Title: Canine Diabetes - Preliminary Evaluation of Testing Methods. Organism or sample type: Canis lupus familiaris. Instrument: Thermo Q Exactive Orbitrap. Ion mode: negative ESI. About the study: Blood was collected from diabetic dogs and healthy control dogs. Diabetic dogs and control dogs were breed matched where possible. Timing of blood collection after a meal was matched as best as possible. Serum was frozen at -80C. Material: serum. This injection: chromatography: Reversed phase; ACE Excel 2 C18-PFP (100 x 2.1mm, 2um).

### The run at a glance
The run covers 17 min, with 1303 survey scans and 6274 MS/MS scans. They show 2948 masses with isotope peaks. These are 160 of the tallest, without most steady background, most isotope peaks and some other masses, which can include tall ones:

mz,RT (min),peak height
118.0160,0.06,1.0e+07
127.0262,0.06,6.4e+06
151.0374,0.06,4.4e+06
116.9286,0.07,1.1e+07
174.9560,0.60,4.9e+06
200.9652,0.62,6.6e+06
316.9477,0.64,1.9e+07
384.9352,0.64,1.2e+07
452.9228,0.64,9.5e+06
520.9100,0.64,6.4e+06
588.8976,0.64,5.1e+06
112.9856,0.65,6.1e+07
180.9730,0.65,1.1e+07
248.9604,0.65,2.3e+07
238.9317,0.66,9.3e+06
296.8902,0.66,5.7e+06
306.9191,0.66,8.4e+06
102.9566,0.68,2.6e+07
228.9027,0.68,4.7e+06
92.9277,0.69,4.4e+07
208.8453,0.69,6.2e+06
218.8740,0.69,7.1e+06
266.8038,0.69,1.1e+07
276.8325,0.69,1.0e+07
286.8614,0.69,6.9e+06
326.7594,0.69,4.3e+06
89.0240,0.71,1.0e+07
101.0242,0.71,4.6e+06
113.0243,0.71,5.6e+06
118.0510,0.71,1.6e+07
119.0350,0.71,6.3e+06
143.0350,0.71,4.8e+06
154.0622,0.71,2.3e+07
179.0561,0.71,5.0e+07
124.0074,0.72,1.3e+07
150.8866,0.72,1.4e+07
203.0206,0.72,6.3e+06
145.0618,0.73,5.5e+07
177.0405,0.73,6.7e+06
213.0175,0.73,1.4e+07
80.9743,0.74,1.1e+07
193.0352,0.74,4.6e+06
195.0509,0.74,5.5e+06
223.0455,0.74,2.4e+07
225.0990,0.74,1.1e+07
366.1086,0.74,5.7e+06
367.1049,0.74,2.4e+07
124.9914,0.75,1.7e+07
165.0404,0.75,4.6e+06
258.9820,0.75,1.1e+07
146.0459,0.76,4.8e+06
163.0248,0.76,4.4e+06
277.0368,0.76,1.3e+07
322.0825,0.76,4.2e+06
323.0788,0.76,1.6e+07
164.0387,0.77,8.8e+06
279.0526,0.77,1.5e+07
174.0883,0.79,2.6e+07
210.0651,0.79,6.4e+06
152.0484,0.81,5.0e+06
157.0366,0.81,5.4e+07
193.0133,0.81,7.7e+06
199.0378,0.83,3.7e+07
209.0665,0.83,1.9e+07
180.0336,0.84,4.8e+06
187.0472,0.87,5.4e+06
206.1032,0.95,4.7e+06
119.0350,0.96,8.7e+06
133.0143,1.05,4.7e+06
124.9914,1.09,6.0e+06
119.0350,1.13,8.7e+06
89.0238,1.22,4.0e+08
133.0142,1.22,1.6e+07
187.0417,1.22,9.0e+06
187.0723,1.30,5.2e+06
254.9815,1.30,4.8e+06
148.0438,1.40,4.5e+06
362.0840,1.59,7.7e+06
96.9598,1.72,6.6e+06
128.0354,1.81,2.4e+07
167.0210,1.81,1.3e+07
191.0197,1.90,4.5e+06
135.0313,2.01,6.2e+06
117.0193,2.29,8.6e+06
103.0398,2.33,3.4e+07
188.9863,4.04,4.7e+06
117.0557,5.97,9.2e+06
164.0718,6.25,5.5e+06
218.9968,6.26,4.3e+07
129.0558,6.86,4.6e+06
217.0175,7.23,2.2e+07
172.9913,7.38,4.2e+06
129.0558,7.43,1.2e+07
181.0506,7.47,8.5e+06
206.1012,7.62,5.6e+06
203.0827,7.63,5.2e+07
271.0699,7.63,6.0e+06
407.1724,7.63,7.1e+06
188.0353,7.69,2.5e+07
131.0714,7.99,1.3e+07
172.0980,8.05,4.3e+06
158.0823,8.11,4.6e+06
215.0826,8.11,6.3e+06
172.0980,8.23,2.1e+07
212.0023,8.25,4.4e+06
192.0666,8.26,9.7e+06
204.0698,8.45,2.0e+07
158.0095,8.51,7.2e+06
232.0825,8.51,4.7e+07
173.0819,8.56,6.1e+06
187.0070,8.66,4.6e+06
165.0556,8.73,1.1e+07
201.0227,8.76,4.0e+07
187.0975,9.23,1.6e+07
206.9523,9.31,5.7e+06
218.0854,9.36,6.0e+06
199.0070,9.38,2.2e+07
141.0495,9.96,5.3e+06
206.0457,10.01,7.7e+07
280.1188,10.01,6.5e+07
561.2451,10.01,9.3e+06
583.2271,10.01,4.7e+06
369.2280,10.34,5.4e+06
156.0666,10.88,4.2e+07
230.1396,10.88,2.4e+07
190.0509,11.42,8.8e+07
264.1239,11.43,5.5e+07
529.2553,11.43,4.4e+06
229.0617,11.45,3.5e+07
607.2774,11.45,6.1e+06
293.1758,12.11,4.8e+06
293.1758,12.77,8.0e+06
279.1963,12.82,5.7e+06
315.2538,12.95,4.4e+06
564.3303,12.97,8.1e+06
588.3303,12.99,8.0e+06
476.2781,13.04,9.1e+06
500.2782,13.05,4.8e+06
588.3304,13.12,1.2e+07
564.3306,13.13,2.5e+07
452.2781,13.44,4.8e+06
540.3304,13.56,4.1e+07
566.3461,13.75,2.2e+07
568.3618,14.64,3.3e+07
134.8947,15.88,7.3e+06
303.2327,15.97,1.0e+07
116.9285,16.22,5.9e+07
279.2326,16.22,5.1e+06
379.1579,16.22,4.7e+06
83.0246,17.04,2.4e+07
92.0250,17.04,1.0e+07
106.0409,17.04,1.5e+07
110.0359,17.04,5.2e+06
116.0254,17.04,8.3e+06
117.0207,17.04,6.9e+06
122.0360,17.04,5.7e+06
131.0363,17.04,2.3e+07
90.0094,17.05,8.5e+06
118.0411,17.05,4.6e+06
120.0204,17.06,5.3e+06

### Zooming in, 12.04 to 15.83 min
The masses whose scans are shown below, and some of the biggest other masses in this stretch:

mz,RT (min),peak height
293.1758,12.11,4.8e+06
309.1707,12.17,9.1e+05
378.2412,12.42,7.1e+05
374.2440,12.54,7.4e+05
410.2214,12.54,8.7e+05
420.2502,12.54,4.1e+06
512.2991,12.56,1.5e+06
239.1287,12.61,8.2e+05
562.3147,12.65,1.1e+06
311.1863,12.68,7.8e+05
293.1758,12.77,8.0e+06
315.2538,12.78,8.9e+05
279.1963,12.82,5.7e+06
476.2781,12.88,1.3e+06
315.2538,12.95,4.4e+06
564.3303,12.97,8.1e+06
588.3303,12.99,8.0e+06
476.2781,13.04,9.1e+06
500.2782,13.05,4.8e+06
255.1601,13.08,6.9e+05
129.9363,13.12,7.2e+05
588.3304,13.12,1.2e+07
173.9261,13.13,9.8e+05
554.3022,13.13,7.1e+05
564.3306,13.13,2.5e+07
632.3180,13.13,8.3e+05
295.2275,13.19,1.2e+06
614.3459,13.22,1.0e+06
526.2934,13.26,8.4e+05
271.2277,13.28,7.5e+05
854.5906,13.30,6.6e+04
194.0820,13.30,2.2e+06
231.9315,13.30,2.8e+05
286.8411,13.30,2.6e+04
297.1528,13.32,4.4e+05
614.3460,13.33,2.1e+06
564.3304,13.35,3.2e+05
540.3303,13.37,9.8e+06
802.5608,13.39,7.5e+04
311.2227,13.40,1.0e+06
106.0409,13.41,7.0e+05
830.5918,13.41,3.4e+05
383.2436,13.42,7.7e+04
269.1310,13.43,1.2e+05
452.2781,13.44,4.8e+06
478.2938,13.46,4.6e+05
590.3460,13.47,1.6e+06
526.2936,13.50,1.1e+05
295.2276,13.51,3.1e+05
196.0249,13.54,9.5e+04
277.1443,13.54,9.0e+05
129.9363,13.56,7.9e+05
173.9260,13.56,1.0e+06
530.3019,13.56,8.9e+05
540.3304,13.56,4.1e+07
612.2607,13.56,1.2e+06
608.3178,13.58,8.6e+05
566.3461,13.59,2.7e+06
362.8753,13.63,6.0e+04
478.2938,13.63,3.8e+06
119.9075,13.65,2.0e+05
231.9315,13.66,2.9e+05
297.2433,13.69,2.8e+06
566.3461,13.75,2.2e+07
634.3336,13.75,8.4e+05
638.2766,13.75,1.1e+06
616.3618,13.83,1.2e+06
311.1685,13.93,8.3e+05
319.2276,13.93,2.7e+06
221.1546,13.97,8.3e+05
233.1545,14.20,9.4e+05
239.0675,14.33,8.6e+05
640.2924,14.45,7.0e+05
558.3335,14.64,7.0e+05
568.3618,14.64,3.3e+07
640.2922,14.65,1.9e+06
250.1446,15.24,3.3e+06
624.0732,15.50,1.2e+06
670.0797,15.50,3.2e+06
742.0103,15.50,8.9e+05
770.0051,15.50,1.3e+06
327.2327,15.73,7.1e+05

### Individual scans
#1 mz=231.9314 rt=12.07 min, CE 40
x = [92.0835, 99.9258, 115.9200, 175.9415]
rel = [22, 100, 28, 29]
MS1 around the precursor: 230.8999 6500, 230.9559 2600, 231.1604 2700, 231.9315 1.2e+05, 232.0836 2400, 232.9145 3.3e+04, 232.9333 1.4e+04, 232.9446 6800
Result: Reads as iron adduct ion (FeC5H4O7-). (p = 0.52)

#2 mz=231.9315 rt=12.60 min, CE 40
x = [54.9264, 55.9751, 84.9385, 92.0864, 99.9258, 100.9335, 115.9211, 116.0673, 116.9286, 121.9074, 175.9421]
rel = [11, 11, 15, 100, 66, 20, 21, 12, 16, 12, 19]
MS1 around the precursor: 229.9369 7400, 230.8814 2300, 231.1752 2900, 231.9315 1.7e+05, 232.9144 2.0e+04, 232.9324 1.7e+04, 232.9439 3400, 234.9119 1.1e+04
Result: Likely inorganic or metal-containing ion. (p = 0.80)

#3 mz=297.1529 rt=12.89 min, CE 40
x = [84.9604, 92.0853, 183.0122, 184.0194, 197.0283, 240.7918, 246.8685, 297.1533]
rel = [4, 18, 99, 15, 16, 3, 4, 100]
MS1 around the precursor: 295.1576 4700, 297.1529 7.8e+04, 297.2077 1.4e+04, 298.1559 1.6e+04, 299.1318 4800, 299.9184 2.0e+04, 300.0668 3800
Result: Ion C16H25O3S-, likely [M-H]- of C16H26O3S; structure open. (p = 0.97). Class: Benzene and substituted derivatives.
Peaks:
  183.0122: C8H7O3S-
  184.0194: C8H8O3S-•
  197.0283: C9H9O3S-
  297.1533: precursor
Possible structures for C16H26O3S [M-H]- (probability):
  0.18 4-decan-3-ylbenzenesulfonic acid, CCCCCCCC(CC)c1ccc(S(=O)(=O)O)cc1
  0.07 4-decan-2-ylbenzenesulfonic acid, CCCCCCCCC(C)c1ccc(S(=O)(=O)O)cc1
  0.05 4-decylbenzenesulfonic acid, CCCCCCCCCCc1ccc(S(=O)(=O)O)cc1
  0.04 4-decan-5-ylbenzenesulfonic acid, CCCCCC(CCCC)c1ccc(S(=O)(=O)O)cc1
  0.04 C10-LAS, CCCCCCC(CCC)c1ccc(S(=O)(=O)O)cc1
  0.62 other

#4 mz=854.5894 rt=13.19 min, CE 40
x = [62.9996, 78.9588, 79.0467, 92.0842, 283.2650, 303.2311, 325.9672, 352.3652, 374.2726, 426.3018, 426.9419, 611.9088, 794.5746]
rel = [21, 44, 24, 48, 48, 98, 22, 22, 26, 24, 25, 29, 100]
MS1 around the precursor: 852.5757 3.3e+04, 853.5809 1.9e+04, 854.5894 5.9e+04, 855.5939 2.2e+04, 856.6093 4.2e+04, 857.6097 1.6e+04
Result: Tentative composition C47H85NO10P-.

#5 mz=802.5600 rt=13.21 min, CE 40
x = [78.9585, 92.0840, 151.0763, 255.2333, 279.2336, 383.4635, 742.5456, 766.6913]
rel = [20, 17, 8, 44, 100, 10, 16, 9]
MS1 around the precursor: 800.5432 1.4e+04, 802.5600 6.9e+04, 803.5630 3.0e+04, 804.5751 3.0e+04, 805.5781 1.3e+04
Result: Ion C43H81NO10P-, likely [M+HCOO]- of C42H80NO8P; structure open. (p = 0.86). Class: Glycerophospholipids.
Peaks:
  78.9585: O3P-
  151.0763: C9H11O2-
  255.2333: C16H31O2-
  279.2336: C18H31O2-

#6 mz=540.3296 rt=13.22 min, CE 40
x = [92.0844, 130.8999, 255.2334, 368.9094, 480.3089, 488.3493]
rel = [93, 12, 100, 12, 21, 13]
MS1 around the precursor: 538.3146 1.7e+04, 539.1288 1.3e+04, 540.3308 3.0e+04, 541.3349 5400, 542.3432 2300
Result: lysophosphatidylcholine; LPC 16:0; C24H50NO7P; [M+HCOO]-. The spectrum gives chain length, not branching or attachment site.
Peaks:
  255.2334: C16H31O2-
  480.3089: C23H47NO7P- (loss of C2H4O2)

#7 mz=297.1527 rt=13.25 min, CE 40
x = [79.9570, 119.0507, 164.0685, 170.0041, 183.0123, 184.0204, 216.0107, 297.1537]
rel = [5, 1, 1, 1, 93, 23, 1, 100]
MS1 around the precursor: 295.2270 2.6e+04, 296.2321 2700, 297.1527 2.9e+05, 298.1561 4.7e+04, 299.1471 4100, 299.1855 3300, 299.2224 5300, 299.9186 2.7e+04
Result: Ion C16H25O3S-, likely [M-H]- of C16H26O3S; structure open. (p = 1.00). Class: Benzene and substituted derivatives.
Peaks:
  183.0123: C8H7O3S-
  184.0204: C8H8O3S-•
  297.1537: precursor
Possible structures for C16H26O3S [M-H]- (probability):
  0.19 4-decan-3-ylbenzenesulfonic acid, CCCCCCCC(CC)c1ccc(S(=O)(=O)O)cc1
  0.07 4-decan-2-ylbenzenesulfonic acid, CCCCCCCCC(C)c1ccc(S(=O)(=O)O)cc1
  0.05 4-decylbenzenesulfonic acid, CCCCCCCCCCc1ccc(S(=O)(=O)O)cc1
  0.04 4-decan-5-ylbenzenesulfonic acid, CCCCCC(CCCC)c1ccc(S(=O)(=O)O)cc1
  0.04 C10-LAS, CCCCCCC(CCC)c1ccc(S(=O)(=O)O)cc1
  0.61 other

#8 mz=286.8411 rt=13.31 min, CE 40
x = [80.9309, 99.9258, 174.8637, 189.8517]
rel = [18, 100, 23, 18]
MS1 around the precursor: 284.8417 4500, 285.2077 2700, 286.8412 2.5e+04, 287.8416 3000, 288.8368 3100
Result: Likely inorganic or metal-containing ion. (p = 0.80)

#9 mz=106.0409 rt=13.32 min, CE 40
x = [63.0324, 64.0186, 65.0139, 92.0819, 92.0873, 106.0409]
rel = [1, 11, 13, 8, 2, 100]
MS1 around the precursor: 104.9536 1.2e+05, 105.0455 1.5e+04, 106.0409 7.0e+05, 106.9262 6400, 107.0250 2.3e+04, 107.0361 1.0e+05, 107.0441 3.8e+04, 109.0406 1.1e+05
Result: Ion C5H4N3-, likely [M-H]- of C5H5N3; structure open. (p = 0.97).
Peaks:
  64.0186: C4H2N- (loss of CH2N2)
  65.0139: C3HN2- (loss of C2H3N)
  106.0409: precursor
Possible structures for C5H5N3 [M-H]- (probability):
  0.06 2-(1-aminoethylidene)propanedinitrile, CC(N)=C(C#N)C#N
  0.05 CC(CC#N)=NC#N (in silico)
  0.89 other

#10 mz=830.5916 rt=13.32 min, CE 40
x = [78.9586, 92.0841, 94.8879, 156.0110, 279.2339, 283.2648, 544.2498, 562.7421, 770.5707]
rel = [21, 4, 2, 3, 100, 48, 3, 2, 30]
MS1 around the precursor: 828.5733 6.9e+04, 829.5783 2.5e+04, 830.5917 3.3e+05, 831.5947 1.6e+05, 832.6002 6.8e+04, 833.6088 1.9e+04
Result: Level 3: PC 18:0_18:2 | C44H84NO8P | [M+HCOO]-.
Peaks:
  78.9586: O3P-
  279.2339: C18H31O2-
  283.2648: C18H35O2-
  770.5707: C43H81NO8P- (loss of C2H4O2)

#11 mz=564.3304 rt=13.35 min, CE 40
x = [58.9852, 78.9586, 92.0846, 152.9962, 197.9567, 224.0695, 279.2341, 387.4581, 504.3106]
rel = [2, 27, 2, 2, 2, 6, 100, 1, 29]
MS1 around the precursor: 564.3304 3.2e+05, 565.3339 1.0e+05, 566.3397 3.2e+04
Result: lysophosphatidylcholine; LPC 18:2; C26H50NO7P; [M+HCOO]-. Double-bond position and branching are not determined.
Peaks:
  78.9586: O3P-
  224.0695: C7H15NO5P-
  279.2341: C18H31O2-
  504.3106: C25H47NO7P- (loss of C2H4O2)

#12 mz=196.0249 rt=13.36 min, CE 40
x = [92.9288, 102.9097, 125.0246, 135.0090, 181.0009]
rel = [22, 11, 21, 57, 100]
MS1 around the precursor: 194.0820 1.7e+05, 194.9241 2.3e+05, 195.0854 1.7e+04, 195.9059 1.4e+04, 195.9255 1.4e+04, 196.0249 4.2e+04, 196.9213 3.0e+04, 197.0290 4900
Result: Ion C8H6NO5-, likely [M-H]- of C8H7NO5; structure open. (p = 0.99).
Peaks:
  125.0246: C6H5O3- (loss of C2HNO2)
Possible structures for C8H7NO5 [M-H]- (probability):
  0.44 5-Nitrovanillin, COc1cc(C=O)cc([N+](=O)[O-])c1O
  0.07 (4-hydroxy-3-methoxyphenyl)-nitromethanone, COc1cc(C(=O)[N+](=O)[O-])ccc1O
  0.49 other

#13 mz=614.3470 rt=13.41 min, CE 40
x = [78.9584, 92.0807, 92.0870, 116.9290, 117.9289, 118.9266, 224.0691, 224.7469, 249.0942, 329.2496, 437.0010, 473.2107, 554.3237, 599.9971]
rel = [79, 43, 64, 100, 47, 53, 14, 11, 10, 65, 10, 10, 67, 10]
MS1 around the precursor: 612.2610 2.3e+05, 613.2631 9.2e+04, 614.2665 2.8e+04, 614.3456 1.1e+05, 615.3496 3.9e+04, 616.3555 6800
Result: lysophosphatidylcholine; LPC 22:5; C30H52NO7P; [M+HCOO]-. Double-bond position and branching are not determined.
Peaks:
  78.9584: O3P-
  224.0691: C7H15NO5P-
  329.2496: C22H33O2-

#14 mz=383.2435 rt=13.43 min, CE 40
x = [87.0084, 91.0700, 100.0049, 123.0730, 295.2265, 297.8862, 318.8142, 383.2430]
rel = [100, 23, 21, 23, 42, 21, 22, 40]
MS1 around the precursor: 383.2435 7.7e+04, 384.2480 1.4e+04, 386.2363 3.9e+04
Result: Tentative composition C21H35O6-.

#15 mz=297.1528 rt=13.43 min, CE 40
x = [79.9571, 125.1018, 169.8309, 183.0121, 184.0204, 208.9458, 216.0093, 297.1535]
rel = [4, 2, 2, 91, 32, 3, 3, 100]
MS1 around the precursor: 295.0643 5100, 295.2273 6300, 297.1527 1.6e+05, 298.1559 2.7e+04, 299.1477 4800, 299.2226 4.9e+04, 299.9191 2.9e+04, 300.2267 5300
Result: Ion C16H25O3S-, likely [M-H]- of C16H26O3S; structure open. (p = 0.98). Class: Benzene and substituted derivatives.
Peaks:
  183.0121: C8H7O3S-
  184.0204: C8H8O3S-•
  297.1535: precursor
Possible structures for C16H26O3S [M-H]- (probability):
  0.19 4-decan-3-ylbenzenesulfonic acid, CCCCCCCC(CC)c1ccc(S(=O)(=O)O)cc1
  0.07 4-decan-2-ylbenzenesulfonic acid, CCCCCCCCC(C)c1ccc(S(=O)(=O)O)cc1
  0.05 4-decylbenzenesulfonic acid, CCCCCCCCCCc1ccc(S(=O)(=O)O)cc1
  0.04 4-decan-5-ylbenzenesulfonic acid, CCCCCC(CCCC)c1ccc(S(=O)(=O)O)cc1
  0.04 C10-LAS, CCCCCCC(CCC)c1ccc(S(=O)(=O)O)cc1
  0.61 other

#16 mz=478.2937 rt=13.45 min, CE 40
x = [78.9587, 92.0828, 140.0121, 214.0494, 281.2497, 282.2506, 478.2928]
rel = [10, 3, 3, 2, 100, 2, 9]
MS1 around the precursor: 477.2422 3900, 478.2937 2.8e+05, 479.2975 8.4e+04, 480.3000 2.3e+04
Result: Fragments are those of a lysophosphatidylethanolamine. Mass fits LPE 18:1, C23H46NO7P, as [M-H]-. Double-bond position and branching are not determined.
Peaks:
  78.9587: O3P-
  281.2497: C18H33O2-
  478.2928: precursor

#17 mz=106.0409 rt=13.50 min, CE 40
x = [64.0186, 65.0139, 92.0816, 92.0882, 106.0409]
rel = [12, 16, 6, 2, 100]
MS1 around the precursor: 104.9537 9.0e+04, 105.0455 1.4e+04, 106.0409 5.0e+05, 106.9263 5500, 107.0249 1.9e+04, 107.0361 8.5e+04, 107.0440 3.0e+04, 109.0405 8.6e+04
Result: Ion C5H4N3-, likely [M-H]- of C5H5N3; structure open. (p = 0.98).
Peaks:
  64.0186: C4H2N- (loss of CH2N2)
  65.0139: C3HN2- (loss of C2H3N)
  106.0409: precursor
Possible structures for C5H5N3 [M-H]- (probability):
  0.06 2-(1-aminoethylidene)propanedinitrile, CC(N)=C(C#N)C#N
  0.05 CC(CC#N)=NC#N (in silico)
  0.89 other

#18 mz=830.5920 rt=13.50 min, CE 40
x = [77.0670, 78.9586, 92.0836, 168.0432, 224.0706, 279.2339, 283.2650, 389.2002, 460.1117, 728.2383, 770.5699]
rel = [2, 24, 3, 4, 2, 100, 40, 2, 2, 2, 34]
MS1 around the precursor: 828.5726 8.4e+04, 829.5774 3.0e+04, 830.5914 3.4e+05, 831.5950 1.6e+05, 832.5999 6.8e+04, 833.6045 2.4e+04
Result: Level 3: PC 18:0_18:2 | C44H84NO8P | [M+HCOO]-.
Peaks:
  78.9586: O3P-
  279.2339: C18H31O2-
  283.2650: C18H35O2-
  770.5699: C43H81NO8P- (loss of C2H4O2)

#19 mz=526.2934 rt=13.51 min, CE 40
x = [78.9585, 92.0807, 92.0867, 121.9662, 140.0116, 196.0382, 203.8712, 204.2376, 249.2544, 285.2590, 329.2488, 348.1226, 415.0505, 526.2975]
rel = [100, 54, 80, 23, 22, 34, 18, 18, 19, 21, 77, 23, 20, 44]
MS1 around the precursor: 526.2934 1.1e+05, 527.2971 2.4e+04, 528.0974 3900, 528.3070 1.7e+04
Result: LPE 22:5, C27H46NO7P, [M-H]-; lysophosphatidylethanolamine by its class-specific fragments.
Peaks:
  78.9585: O3P-
  140.0116: C2H7NO4P-
  196.0382: C5H11NO5P-
  285.2590: C21H33-
  329.2488: C22H33O2-
  348.1226: C14H23NO7P-
  526.2975: precursor

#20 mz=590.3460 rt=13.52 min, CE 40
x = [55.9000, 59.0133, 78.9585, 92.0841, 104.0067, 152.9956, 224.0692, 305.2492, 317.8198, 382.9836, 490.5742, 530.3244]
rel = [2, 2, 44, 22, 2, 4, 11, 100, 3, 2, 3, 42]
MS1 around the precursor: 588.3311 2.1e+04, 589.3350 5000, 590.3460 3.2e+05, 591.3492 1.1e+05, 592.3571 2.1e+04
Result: lysophosphatidylcholine; LPC 20:3; C28H52NO7P; [M+HCOO]-. Double-bond position and branching are not determined.
Peaks:
  78.9585: O3P-
  224.0692: C7H15NO5P-
  305.2492: C20H33O2-
  530.3244: C27H49NO7P- (loss of C2H4O2)

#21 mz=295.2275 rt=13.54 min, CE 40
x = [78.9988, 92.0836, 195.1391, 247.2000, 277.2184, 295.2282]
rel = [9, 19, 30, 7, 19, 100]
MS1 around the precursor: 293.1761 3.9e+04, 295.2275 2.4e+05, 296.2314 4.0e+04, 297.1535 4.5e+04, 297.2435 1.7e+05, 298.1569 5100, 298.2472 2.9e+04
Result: The ion is C18H31O3-. (p = 1.00). Class: Fatty Acyls. Possibly formed in the source.
Peaks:
  195.1391: C12H19O2-
  277.2184: C18H29O2- (loss of H2O)
  295.2282: precursor

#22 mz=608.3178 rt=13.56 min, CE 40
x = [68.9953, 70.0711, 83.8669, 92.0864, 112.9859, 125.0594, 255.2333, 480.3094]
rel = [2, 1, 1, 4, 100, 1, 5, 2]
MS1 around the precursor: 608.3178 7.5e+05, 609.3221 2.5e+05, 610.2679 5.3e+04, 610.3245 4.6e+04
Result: The ion is C26H52NNaO11P-. Another ion of the same compound would help confirm this. (p = 0.98).
Peaks:
  112.9859: C2H2NaO4-
  255.2333: C16H31O2-

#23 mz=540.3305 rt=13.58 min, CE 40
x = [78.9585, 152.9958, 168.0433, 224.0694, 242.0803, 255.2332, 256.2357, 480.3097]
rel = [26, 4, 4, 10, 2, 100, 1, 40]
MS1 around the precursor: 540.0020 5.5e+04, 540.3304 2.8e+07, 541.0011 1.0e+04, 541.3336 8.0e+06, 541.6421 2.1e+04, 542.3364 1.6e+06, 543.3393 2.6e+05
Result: Fragments are those of a lysophosphatidylcholine. Mass fits LPC 16:0, C24H50NO7P, as [M+HCOO]-.
Peaks:
  78.9585: O3P-
  152.9958: C3H6O5P-
  224.0694: C7H15NO5P-
  255.2332: C16H31O2-
  480.3097: C23H47NO7P- (loss of C2H4O2)

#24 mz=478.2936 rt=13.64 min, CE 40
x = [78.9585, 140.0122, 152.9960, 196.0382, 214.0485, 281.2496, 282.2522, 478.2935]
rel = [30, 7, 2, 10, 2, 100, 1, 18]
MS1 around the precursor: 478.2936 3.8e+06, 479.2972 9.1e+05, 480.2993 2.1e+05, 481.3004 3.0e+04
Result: [M-H]- of LPE 18:1, C23H46NO7P (rule-based lipid annotation). Double-bond position and branching are not determined.
Peaks:
  78.9585: O3P-
  140.0122: C2H7NO4P-
  196.0382: C5H11NO5P-
  281.2496: C18H33O2-
  478.2935: precursor

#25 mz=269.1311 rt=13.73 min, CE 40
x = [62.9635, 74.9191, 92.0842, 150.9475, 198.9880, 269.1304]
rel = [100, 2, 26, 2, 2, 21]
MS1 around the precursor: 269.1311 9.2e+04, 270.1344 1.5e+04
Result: Ion C14H22O3P-, likely [M-H]- of C14H23O3P; structure open. (p = 0.71) Class: Benzene and substituted derivatives.

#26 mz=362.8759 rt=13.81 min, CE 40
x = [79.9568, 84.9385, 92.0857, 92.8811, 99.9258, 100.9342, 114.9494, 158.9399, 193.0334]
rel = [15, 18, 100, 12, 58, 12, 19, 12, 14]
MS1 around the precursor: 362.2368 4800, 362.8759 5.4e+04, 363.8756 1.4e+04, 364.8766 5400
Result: Likely inorganic or metal-containing ion. (p = 0.80)

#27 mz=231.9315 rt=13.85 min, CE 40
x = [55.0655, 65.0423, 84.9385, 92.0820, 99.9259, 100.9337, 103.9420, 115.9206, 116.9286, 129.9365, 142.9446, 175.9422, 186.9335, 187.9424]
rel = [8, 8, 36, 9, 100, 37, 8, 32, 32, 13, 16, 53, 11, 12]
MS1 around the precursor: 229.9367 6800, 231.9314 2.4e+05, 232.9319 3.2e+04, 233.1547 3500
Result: Likely inorganic or metal-containing ion. (p = 0.80)

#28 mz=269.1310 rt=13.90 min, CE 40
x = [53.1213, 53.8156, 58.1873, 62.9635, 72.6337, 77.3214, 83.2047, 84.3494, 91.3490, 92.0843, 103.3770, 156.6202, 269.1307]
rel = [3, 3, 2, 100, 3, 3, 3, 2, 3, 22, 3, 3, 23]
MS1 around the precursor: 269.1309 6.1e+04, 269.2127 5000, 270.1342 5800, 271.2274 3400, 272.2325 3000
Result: Tentative composition C14H22O3P-. (p = 0.52)

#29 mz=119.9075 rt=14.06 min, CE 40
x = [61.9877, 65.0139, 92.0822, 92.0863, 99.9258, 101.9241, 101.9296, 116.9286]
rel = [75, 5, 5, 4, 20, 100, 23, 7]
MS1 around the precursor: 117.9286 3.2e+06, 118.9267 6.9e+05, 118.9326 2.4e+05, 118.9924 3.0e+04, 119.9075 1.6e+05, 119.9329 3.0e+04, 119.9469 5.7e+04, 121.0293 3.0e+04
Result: Likely inorganic or metal-containing ion. (p = 0.80)

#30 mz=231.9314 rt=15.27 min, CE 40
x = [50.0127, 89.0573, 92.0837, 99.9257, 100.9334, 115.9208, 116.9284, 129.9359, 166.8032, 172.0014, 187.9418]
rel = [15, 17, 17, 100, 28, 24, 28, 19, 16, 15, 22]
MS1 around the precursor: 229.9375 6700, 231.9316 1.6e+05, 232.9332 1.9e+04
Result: Likely inorganic or metal-containing ion. (p = 0.80)

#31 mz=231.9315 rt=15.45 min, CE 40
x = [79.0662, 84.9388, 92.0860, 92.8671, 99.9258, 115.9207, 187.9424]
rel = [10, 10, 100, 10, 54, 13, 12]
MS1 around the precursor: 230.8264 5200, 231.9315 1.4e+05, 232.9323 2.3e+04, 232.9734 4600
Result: Likely inorganic or metal-containing ion. A better scan would help confirm this. (p = 0.78)

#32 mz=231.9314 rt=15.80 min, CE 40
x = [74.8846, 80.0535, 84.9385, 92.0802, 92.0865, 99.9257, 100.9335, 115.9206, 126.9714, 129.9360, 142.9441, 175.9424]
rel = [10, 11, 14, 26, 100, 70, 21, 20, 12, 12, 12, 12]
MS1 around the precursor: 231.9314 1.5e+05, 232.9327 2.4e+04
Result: Likely inorganic or metal-containing ion. A better scan would help confirm this. (p = 0.78)

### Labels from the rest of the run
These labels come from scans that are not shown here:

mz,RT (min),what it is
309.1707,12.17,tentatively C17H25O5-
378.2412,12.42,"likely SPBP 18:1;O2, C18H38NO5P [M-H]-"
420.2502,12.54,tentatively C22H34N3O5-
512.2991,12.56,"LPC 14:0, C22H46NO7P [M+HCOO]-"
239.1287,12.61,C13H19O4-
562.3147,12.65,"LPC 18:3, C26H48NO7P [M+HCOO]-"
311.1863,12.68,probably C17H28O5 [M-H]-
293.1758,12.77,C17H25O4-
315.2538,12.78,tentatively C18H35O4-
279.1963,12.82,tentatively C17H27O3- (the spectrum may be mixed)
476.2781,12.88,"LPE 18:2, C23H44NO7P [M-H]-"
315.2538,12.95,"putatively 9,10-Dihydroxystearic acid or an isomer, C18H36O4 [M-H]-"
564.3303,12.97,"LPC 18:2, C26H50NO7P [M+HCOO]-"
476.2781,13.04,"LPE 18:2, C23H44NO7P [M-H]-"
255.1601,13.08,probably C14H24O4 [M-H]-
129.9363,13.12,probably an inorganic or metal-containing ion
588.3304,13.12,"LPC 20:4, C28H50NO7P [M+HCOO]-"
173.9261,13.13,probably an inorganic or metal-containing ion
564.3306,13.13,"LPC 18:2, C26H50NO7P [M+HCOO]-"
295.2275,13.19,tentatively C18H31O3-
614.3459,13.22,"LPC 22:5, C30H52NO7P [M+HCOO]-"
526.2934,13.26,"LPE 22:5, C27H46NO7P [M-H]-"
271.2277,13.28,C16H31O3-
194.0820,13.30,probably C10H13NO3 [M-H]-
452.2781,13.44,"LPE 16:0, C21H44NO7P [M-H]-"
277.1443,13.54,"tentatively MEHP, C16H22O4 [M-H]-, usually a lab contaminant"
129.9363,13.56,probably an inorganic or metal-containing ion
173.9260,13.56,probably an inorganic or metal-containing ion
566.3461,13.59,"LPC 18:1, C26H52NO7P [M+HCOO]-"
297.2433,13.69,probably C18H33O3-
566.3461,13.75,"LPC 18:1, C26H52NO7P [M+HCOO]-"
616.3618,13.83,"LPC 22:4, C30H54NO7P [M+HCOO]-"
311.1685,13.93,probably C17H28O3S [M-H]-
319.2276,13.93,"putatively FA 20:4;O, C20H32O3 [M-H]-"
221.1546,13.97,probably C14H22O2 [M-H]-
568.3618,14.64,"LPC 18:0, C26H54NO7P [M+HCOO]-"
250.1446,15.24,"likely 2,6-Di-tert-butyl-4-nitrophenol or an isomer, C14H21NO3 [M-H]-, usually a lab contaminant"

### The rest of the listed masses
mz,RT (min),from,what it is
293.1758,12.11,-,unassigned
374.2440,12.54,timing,probably [M-H]- of the molecule that gives 420.2502 (tentatively C21H33N3O3)
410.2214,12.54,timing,probably [M+Cl]- of the molecule that gives 420.2502 (tentatively C21H33N3O3)
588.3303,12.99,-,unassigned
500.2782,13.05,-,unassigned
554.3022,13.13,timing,probably [M+Cl]- of the molecule that gives 564.3306 (LPC 18:2)
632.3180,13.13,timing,probably [M+HCOO+HCOONa]- of the molecule that gives 564.3306 (LPC 18:2)
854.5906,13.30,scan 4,tentatively C47H85NO10P-
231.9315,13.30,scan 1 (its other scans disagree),probably an iron adduct ion
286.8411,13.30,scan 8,probably an inorganic or metal-containing ion
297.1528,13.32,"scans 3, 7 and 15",probably C16H26O3S [M-H]-
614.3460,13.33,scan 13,"LPC 22:5, C30H52NO7P [M+HCOO]-"
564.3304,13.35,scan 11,"LPC 18:2, C26H50NO7P [M+HCOO]-"
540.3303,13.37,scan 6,"LPC 16:0, C24H50NO7P [M+HCOO]-"
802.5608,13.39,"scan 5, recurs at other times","probably C42H80NO8P [M+HCOO]- (perhaps background, or a peak's tail)"
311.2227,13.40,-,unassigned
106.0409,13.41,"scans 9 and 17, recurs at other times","probably C5H5N3 [M-H]- (perhaps background, or a peak's tail)"
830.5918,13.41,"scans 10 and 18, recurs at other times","PC 18:0_18:2, C44H84NO8P [M+HCOO]- (perhaps background, or a peak's tail)"
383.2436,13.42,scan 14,tentatively C21H35O6-
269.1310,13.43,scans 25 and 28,probably C14H23O3P [M-H]-
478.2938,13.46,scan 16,"LPE 18:1, C23H46NO7P [M-H]-"
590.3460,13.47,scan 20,"LPC 20:3, C28H52NO7P [M+HCOO]-"
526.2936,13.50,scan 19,"LPE 22:5, C27H46NO7P [M-H]-"
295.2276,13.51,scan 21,C18H31O3-
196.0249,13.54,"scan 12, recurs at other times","probably C8H7NO5 [M-H]- (perhaps background, or a peak's tail)"
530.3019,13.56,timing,probably [M+Cl]- of the molecule that gives 540.3304 (LPC 16:0)
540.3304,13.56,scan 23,"LPC 16:0, C24H50NO7P [M+HCOO]-"
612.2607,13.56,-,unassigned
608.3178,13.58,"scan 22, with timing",probably [M+HCOO+HCOONa]- of the molecule that gives 540.3304 (LPC 16:0)
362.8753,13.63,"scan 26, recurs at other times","probably an inorganic or metal-containing ion (perhaps background, or a peak's tail)"
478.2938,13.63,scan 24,"LPE 18:1, C23H46NO7P [M-H]-"
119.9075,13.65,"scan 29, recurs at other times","probably an inorganic or metal-containing ion (perhaps background, or a peak's tail)"
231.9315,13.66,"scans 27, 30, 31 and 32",probably an inorganic or metal-containing ion
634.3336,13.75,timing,probably [M+HCOO+HCOONa]- of the molecule that gives 566.3461 (LPC 18:1)
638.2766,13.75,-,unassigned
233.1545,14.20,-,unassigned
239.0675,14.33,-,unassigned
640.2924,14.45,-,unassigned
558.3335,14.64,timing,probably [M+Cl]- of the molecule that gives 568.3618 (LPC 18:0)
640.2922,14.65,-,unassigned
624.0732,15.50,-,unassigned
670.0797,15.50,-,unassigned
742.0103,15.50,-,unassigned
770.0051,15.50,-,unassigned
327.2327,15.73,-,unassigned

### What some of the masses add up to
- At 12.54 min, 3 masses probably come from one molecule, C21H33N3O3: 420.2502 [M+HCOO]-, 374.2440 [M-H]- and 410.2214 [M+Cl]-.
- At 13.13 min, 3 masses probably come from one molecule, LPC 18:2 (C26H50NO7P): 564.3306 [M+HCOO]-, 554.3022 [M+Cl]- and 632.3180 [M+HCOO+HCOONa]-.
- At 13.56 min, 3 masses probably come from one molecule, LPC 16:0 (C24H50NO7P): 540.3304 [M+HCOO]-, 530.3019 [M+Cl]- and 608.3178 [M+HCOO+HCOONa]-.
- At 13.75 min, 2 masses probably come from one molecule, LPC 18:1 (C26H52NO7P): 566.3461 [M+HCOO]- and 634.3336 [M+HCOO+HCOONa]-.
- At 14.64 min, 2 masses probably come from one molecule, LPC 18:0 (C26H54NO7P): 568.3618 [M+HCOO]- and 558.3335 [M+Cl]-.